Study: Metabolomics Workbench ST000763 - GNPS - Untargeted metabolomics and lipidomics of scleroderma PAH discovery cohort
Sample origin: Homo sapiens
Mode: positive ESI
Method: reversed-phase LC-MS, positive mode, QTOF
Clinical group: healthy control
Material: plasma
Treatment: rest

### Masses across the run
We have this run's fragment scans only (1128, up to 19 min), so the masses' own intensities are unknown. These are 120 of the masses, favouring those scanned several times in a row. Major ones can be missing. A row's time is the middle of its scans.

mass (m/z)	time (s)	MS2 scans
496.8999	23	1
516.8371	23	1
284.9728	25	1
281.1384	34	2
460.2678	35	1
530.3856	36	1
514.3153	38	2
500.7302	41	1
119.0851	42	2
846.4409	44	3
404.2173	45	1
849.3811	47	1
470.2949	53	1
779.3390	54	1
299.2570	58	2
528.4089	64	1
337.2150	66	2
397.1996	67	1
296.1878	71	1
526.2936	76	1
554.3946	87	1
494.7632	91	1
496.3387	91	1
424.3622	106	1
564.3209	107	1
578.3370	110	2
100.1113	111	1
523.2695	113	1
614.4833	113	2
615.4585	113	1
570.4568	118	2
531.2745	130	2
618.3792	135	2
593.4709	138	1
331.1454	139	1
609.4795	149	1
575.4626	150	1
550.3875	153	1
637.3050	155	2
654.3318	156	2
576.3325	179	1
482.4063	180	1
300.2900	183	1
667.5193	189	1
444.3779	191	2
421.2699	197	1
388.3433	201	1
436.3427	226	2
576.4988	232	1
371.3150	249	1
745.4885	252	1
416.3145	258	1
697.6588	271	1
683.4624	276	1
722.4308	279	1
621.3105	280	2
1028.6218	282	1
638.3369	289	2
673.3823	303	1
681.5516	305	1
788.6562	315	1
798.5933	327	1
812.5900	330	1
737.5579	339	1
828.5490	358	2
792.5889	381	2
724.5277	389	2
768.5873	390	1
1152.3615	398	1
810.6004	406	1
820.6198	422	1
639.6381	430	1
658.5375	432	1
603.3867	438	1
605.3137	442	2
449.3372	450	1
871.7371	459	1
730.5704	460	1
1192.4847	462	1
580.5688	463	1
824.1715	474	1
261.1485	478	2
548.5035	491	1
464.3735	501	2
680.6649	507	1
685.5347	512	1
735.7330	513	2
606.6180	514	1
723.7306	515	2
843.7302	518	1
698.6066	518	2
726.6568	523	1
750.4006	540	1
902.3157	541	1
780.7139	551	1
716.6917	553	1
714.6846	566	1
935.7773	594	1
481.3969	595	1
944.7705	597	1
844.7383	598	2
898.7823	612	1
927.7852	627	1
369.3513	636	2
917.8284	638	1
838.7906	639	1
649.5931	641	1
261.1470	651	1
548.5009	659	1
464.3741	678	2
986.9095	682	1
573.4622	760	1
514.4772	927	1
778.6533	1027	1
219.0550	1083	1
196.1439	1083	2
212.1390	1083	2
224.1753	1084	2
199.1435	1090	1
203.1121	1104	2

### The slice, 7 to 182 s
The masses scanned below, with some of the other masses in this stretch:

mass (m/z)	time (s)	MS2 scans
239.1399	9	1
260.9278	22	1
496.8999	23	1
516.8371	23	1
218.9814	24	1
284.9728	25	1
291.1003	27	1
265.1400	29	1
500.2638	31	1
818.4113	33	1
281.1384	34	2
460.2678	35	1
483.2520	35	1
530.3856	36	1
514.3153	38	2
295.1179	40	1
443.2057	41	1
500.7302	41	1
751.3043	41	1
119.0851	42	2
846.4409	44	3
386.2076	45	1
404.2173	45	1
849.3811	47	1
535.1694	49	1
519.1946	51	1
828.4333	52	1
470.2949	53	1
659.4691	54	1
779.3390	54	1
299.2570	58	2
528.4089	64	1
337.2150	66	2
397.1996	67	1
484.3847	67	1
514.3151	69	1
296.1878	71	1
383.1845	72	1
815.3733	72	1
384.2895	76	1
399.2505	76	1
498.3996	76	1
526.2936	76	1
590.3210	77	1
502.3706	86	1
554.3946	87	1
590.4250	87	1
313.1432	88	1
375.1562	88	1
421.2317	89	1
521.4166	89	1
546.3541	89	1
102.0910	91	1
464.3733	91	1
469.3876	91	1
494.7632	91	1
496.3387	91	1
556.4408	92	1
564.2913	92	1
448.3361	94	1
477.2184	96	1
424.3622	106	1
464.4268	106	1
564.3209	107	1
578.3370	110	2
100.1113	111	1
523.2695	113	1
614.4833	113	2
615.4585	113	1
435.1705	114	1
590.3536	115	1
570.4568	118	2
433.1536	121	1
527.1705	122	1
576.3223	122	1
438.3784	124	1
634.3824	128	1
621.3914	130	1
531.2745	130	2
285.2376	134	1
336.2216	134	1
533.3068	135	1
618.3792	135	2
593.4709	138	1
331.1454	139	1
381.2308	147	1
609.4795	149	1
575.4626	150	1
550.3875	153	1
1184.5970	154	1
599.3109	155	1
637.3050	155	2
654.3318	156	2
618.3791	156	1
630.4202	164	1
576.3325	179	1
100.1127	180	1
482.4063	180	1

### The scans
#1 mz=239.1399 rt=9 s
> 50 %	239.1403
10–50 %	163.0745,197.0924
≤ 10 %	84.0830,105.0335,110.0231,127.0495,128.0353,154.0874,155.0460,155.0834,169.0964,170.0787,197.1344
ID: Candidate ion formulas, none certain: C12H19N2O3+, score 0.14. Mass differences fit C3H6 to 197.0924. Small ions: 154.0874 C8H12NO2+, 128.0353 C5H6NO3+, 127.0495 C5H7N2O2+, 110.0231 C5H4NO2+.

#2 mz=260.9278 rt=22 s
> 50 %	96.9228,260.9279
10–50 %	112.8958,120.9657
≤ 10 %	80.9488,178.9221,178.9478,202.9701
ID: Reads as inorganic or metal-containing ion. Estimated probability 0.80.

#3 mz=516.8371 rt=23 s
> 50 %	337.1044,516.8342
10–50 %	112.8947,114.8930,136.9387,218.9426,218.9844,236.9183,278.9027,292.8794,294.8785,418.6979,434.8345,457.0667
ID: Reads as inorganic or metal-containing ion. Estimated probability 0.65.

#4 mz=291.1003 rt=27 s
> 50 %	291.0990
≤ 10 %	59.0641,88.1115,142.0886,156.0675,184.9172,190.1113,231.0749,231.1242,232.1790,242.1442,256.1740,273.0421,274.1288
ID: Small ions: 88.1115 C5H14N+.

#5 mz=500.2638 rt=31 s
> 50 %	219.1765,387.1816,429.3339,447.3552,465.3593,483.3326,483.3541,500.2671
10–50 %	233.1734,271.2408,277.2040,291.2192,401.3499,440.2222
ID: No annotation.

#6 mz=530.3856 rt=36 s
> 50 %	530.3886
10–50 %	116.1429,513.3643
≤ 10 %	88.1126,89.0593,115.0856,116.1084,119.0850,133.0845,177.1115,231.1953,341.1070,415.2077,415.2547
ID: Small ions: 119.0850 C9H11+, 116.1429 C7H18N+, 89.0593 C4H9O2+, 88.1126 C5H14N+.

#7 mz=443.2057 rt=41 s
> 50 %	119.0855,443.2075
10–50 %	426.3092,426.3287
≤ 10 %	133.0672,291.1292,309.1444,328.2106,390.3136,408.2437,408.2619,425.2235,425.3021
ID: Ion formula probably C25H31O7+. This ion alone may not settle the call. Estimated probability 0.50.
Peak formulas, by exact mass:
  119.0855 = C9H11+
  443.2075 = precursor

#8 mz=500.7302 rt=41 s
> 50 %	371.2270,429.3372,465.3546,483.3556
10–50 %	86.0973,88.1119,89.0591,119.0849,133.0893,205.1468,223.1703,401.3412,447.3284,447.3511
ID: Small ions: 119.0849 C9H11+, 89.0591 C4H9O2+, 88.1119 C5H14N+, 86.0973 C5H12N+.

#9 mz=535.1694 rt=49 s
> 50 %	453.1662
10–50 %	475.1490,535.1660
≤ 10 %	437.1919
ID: Candidate ion formulas, none certain: C24H33NaO10P+, score 0.12. Mass differences fit C2H4O2 to 475.1490.

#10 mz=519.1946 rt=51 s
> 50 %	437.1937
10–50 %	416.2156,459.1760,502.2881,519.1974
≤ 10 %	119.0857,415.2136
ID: Mass differences fit C2H4O2 to 459.1760. Small ions: 119.0857 C9H11+.

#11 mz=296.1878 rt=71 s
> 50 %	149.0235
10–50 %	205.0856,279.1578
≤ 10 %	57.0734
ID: Candidate ion formulas, none certain: C13H30NO4S+, score 0.61.

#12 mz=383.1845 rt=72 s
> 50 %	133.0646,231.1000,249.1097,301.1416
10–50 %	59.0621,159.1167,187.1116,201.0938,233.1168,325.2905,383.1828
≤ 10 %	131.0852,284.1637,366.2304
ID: Small ions: 159.1167 C12H15+, 131.0852 C10H11+.

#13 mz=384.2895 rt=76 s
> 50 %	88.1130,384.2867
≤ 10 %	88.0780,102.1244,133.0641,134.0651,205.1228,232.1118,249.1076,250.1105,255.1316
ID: Candidate ion formulas, none certain: C25H38NO2+, score 0.31. Small ions: 88.1130 C5H14N+.

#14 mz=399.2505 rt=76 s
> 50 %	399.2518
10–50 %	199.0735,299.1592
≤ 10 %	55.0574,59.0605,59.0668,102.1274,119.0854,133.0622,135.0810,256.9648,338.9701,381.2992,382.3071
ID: Ion formula probably C18H40O7P+.

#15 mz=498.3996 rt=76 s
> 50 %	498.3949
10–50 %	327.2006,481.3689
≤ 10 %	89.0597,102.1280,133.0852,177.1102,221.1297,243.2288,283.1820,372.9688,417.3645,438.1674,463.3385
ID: Small ions: 102.1280 C6H16N+, 89.0597 C4H9O2+.

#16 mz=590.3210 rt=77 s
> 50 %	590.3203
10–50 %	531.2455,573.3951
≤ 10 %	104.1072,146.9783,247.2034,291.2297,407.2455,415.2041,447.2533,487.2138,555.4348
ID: Likely the lipid LPC 22:6 (C30H50NO7P, [M+Na]+). Estimated probability 0.72.
Peak formulas, by exact mass:
  104.1072 = C5H14NO+
  291.2297 = C17H32NaO2+
  531.2455 = C27H41NaO7P+ loss of C3H9N
  590.3203 = precursor

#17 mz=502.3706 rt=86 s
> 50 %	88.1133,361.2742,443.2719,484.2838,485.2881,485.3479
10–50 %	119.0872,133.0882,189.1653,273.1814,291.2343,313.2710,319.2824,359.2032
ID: Ion formula probably C27H52NO7+. This scan alone may not settle the call.

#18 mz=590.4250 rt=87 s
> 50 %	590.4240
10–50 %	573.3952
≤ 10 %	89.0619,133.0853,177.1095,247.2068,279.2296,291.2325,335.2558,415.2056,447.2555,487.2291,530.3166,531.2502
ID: Ion formula probably C31H60NO9+. This scan alone may not settle the call.

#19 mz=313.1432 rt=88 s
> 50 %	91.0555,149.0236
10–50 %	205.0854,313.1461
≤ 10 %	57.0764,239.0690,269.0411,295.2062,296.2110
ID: [M+H]+ of C19H20O4; probably Benzyl butyl phthalate, CCCCOC(=O)c1ccccc1C(=O)OCc1ccccc1 or a near isomer. Estimated probability 0.80. Likely class: Benzene and substituted derivatives. This scan alone may not settle the call.
Peak formulas, by exact mass:
  149.0236 = C8H5O3+
  205.0854 = C12H13O3+
  313.1461 = precursor

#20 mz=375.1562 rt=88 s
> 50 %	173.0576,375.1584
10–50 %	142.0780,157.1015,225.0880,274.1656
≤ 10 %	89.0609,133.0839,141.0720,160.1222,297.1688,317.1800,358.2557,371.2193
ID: Ion C22H24NaO4+, likely [M+Na]+ of C22H24O4; structure open. Estimated probability 0.77.
Peak formulas, by exact mass:
  142.0780 = C11H10+•
  157.1015 = C12H13+
  173.0576 = C9H10NaO2+
  225.0880 = C13H14NaO2+
  375.1584 = precursor

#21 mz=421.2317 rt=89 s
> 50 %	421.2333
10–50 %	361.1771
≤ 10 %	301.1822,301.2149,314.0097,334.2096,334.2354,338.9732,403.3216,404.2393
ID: [M+Na]+ of C18H39O7P, probably Tri(butoxyethyl)phosphate, CCCCOCCOP(=O)(OCCOCCCC)OCCOCCCC. This ion alone may not settle the call. Estimated probability 0.80.
Peak formulas, by exact mass:
  361.1771 = C15H31NaO6P+ loss of C3H8O
  421.2333 = precursor

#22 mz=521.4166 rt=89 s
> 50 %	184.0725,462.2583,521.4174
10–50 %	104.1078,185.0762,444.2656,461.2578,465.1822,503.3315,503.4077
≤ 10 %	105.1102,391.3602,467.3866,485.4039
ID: Mass differences fit H2O to 503.4077. Small ions: 104.1078 C5H14NO+.

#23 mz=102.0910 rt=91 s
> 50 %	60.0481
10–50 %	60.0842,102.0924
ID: Ion formula probably C5H12NO+.

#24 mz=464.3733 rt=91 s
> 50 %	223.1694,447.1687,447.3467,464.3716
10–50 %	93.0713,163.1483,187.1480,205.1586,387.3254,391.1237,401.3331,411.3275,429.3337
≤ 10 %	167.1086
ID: Ion C28H50NO4+, likely [M+NH4]+ of C28H46O4; structure open. Estimated probability 0.74.
Peak formulas, by exact mass:
  163.1483 = C12H19+
  187.1480 = C14H19+
  205.1586 = C14H21O+
  223.1694 = C14H23O2+
  387.3254 = C26H43O2+ loss of C2H7NO2
  411.3275 = C28H43O2+ loss of 2 H2O + NH3
  447.3467 = C28H47O4+ loss of NH3
  464.3716 = precursor

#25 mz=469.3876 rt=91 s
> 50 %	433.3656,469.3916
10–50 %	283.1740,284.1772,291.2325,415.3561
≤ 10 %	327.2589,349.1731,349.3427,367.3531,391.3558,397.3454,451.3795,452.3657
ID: Ion C28H53O5+, likely [M+H]+ of C28H52O5; structure open. This scan alone may not settle the call. Estimated probability 0.71.
Peak formulas, by exact mass:
  391.3558 = C26H47O2+ loss of C2H6O3
  397.3454 = C28H45O+
  415.3561 = C28H47O2+ loss of 3 H2O
  433.3656 = C28H49O3+ loss of 2 H2O
  451.3795 = C28H51O4+ loss of H2O
  469.3916 = precursor

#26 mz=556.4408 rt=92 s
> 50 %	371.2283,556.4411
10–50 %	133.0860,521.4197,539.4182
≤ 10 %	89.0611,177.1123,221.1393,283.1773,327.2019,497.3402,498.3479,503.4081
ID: [M+NH4]+ of C28H58O9; a weak lead is Octaethylene glycol monododecyl ether, CCCCCCCCCCCCOCCOCCOCCOCCOCCOCCOCCOCCO or something close to it. Estimated probability 0.60.
Peak formulas, by exact mass:
  133.0860 = C6H13O3+
  177.1123 = C8H17O4+
  221.1393 = C10H21O5+
  327.2019 = C14H31O8+
  371.2283 = C16H35O9+
  539.4182 = C28H59O9+ loss of NH3
  556.4411 = precursor

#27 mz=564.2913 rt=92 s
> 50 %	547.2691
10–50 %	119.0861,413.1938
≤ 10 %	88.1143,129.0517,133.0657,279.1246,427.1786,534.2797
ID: Ion formula probably C33H42NO7+. Estimated probability 0.57.
Peak formulas, by exact mass:
  119.0861 = C9H11+
  133.0657 = C9H9O+
  279.1246 = C15H19O5+
  413.1938 = C24H29O6+
  547.2691 = C33H39O7+ loss of NH3

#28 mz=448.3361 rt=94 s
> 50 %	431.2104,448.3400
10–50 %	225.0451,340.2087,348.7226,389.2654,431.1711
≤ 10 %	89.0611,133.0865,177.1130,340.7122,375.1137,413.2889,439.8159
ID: Mass differences fit C3H9N to 389.2654. Small ions: 133.0865 C6H13O3+.

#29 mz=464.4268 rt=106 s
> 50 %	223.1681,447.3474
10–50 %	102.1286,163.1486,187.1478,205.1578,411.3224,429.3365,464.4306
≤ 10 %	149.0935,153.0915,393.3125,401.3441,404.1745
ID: Small ions: 163.1486 C12H19+, 102.1286 C6H16N+.

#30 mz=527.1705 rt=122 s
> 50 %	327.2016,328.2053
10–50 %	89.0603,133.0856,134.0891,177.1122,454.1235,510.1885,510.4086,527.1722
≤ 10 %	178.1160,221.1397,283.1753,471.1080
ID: Ion formula probably C23H38KO7P2+. This ion alone may not settle the call. Estimated probability 0.63.
Peak formulas, by exact mass:
  89.0603 = C4H9O2+
  133.0856 = C6H13O3+
  177.1122 = C8H17O4+
  328.2053 = C21H28O3+•
  454.1235 = C23H29KO3P2+•
  471.1080 = C19H30KO7P2+ loss of C4H8
  527.1722 = precursor

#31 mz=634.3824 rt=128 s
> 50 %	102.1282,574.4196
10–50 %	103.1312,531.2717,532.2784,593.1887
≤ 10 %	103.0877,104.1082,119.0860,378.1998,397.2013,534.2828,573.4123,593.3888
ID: Small ions: 119.0860 C9H11+, 103.0877 C4H11N2O+, 102.1282 C6H16N+.

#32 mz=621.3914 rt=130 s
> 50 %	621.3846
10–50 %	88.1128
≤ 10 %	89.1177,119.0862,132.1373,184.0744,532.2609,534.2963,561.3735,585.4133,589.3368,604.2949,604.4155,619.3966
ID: Mass differences fit HCl to 585.4133. Small ions: 119.0862 C9H11+, 88.1128 C5H14N+.

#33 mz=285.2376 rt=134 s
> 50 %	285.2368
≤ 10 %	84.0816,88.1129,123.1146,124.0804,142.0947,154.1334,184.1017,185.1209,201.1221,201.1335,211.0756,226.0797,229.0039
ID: Small ions: 154.1334 C8H16N3+, 88.1129 C5H14N+, 84.0816 C5H10N+.

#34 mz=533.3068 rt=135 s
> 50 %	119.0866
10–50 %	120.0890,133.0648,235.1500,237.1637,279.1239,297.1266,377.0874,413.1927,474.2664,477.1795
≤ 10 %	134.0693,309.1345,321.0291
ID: Small ions: 119.0866 C9H11+.

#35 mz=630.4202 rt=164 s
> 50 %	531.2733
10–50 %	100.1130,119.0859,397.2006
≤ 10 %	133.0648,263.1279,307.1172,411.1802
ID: Small ions: 119.0859 C9H11+, 100.1130 C6H14N+.

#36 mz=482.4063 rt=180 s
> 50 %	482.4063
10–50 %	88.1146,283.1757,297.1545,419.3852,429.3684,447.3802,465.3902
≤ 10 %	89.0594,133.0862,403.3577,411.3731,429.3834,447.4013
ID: The ion is C25H56NO7+. This scan alone may not settle the call.

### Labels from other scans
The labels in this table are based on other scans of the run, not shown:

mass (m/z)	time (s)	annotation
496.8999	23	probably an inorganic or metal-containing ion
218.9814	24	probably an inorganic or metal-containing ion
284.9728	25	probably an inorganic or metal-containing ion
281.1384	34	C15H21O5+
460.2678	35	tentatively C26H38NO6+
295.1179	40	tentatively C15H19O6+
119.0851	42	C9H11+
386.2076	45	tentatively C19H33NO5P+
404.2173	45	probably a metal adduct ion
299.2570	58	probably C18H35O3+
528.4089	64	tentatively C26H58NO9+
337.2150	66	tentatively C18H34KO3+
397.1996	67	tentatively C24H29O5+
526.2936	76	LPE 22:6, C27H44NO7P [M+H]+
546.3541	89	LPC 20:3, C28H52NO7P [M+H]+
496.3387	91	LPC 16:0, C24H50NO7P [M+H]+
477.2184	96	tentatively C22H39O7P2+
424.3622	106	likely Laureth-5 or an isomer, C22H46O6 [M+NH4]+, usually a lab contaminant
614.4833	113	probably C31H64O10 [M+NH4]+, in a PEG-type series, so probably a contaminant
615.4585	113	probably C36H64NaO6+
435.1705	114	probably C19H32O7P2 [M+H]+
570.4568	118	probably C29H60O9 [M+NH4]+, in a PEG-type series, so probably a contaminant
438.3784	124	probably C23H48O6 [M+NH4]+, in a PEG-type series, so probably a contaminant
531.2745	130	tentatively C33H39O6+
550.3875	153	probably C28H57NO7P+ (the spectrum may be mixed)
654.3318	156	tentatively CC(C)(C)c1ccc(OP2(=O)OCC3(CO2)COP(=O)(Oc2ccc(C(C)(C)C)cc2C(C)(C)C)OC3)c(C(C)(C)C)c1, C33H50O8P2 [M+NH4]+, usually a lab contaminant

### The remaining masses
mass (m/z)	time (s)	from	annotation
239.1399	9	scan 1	unassigned
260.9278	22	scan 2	probably an inorganic or metal-containing ion
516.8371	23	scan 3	probably an inorganic or metal-containing ion
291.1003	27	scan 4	unassigned
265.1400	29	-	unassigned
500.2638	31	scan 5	unassigned
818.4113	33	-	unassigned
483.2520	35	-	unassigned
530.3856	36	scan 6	unassigned
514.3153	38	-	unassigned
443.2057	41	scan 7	tentatively C25H31O7+
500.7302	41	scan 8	unassigned
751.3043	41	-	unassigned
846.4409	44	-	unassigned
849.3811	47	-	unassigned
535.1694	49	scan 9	unassigned
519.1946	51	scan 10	unassigned
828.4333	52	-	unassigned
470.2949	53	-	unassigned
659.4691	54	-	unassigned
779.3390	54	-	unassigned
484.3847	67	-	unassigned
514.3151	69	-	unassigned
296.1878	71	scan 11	unassigned
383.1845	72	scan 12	unassigned
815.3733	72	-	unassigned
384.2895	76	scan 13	unassigned
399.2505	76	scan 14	tentatively C18H40O7P+
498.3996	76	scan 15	unassigned
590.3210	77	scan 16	likely LPC 22:6, C30H50NO7P [M+Na]+
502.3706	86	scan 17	tentatively C27H52NO7+
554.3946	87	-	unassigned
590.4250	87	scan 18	tentatively C31H60NO9+
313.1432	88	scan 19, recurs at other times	likely Benzyl butyl phthalate or an isomer, C19H20O4 [M+H]+, usually a lab contaminant (perhaps background, or a peak's tail)
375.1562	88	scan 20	probably C22H24O4 [M+Na]+
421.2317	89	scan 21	likely Tri(butoxyethyl)phosphate, C18H39O7P [M+Na]+, usually a lab contaminant
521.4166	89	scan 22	unassigned
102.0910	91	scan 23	tentatively C5H12NO+
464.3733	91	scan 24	probably C28H46O4 [M+NH4]+
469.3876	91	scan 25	probably C28H52O5 [M+H]+
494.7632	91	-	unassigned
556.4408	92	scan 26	tentatively Octaethylene glycol monododecyl ether or an isomer, C28H58O9 [M+NH4]+, usually a lab contaminant
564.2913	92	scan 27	tentatively C33H42NO7+
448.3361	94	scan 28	unassigned
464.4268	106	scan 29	unassigned
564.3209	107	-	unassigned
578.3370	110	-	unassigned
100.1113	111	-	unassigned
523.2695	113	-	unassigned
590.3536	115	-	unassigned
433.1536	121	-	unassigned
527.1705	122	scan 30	tentatively C23H38KO7P2+
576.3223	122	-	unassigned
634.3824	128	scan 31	unassigned
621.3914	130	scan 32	unassigned
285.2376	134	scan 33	unassigned
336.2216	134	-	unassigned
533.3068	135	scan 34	unassigned
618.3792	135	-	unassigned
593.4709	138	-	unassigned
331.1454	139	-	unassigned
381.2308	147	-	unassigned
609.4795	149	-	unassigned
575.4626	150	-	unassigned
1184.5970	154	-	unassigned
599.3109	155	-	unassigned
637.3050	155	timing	probably [M+H]+ of the molecule that gives 654.3318 (C33H50O8P2), usually a lab contaminant
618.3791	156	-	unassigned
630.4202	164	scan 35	unassigned
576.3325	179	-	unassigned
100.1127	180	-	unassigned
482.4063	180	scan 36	probably C25H56NO7+

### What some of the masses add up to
- At 156 s, 2 masses probably come from one molecule, tentatively CC(C)(C)c1ccc(OP2(=O)OCC3(CO2)COP(=O)(Oc2ccc(C(C)(C)C)cc2C(C)(C)C)OC3)c(C(C)(C)C)c1 (C33H50O8P2), usually a lab contaminant: 654.3318 [M+NH4]+ and 637.3050 [M+H]+.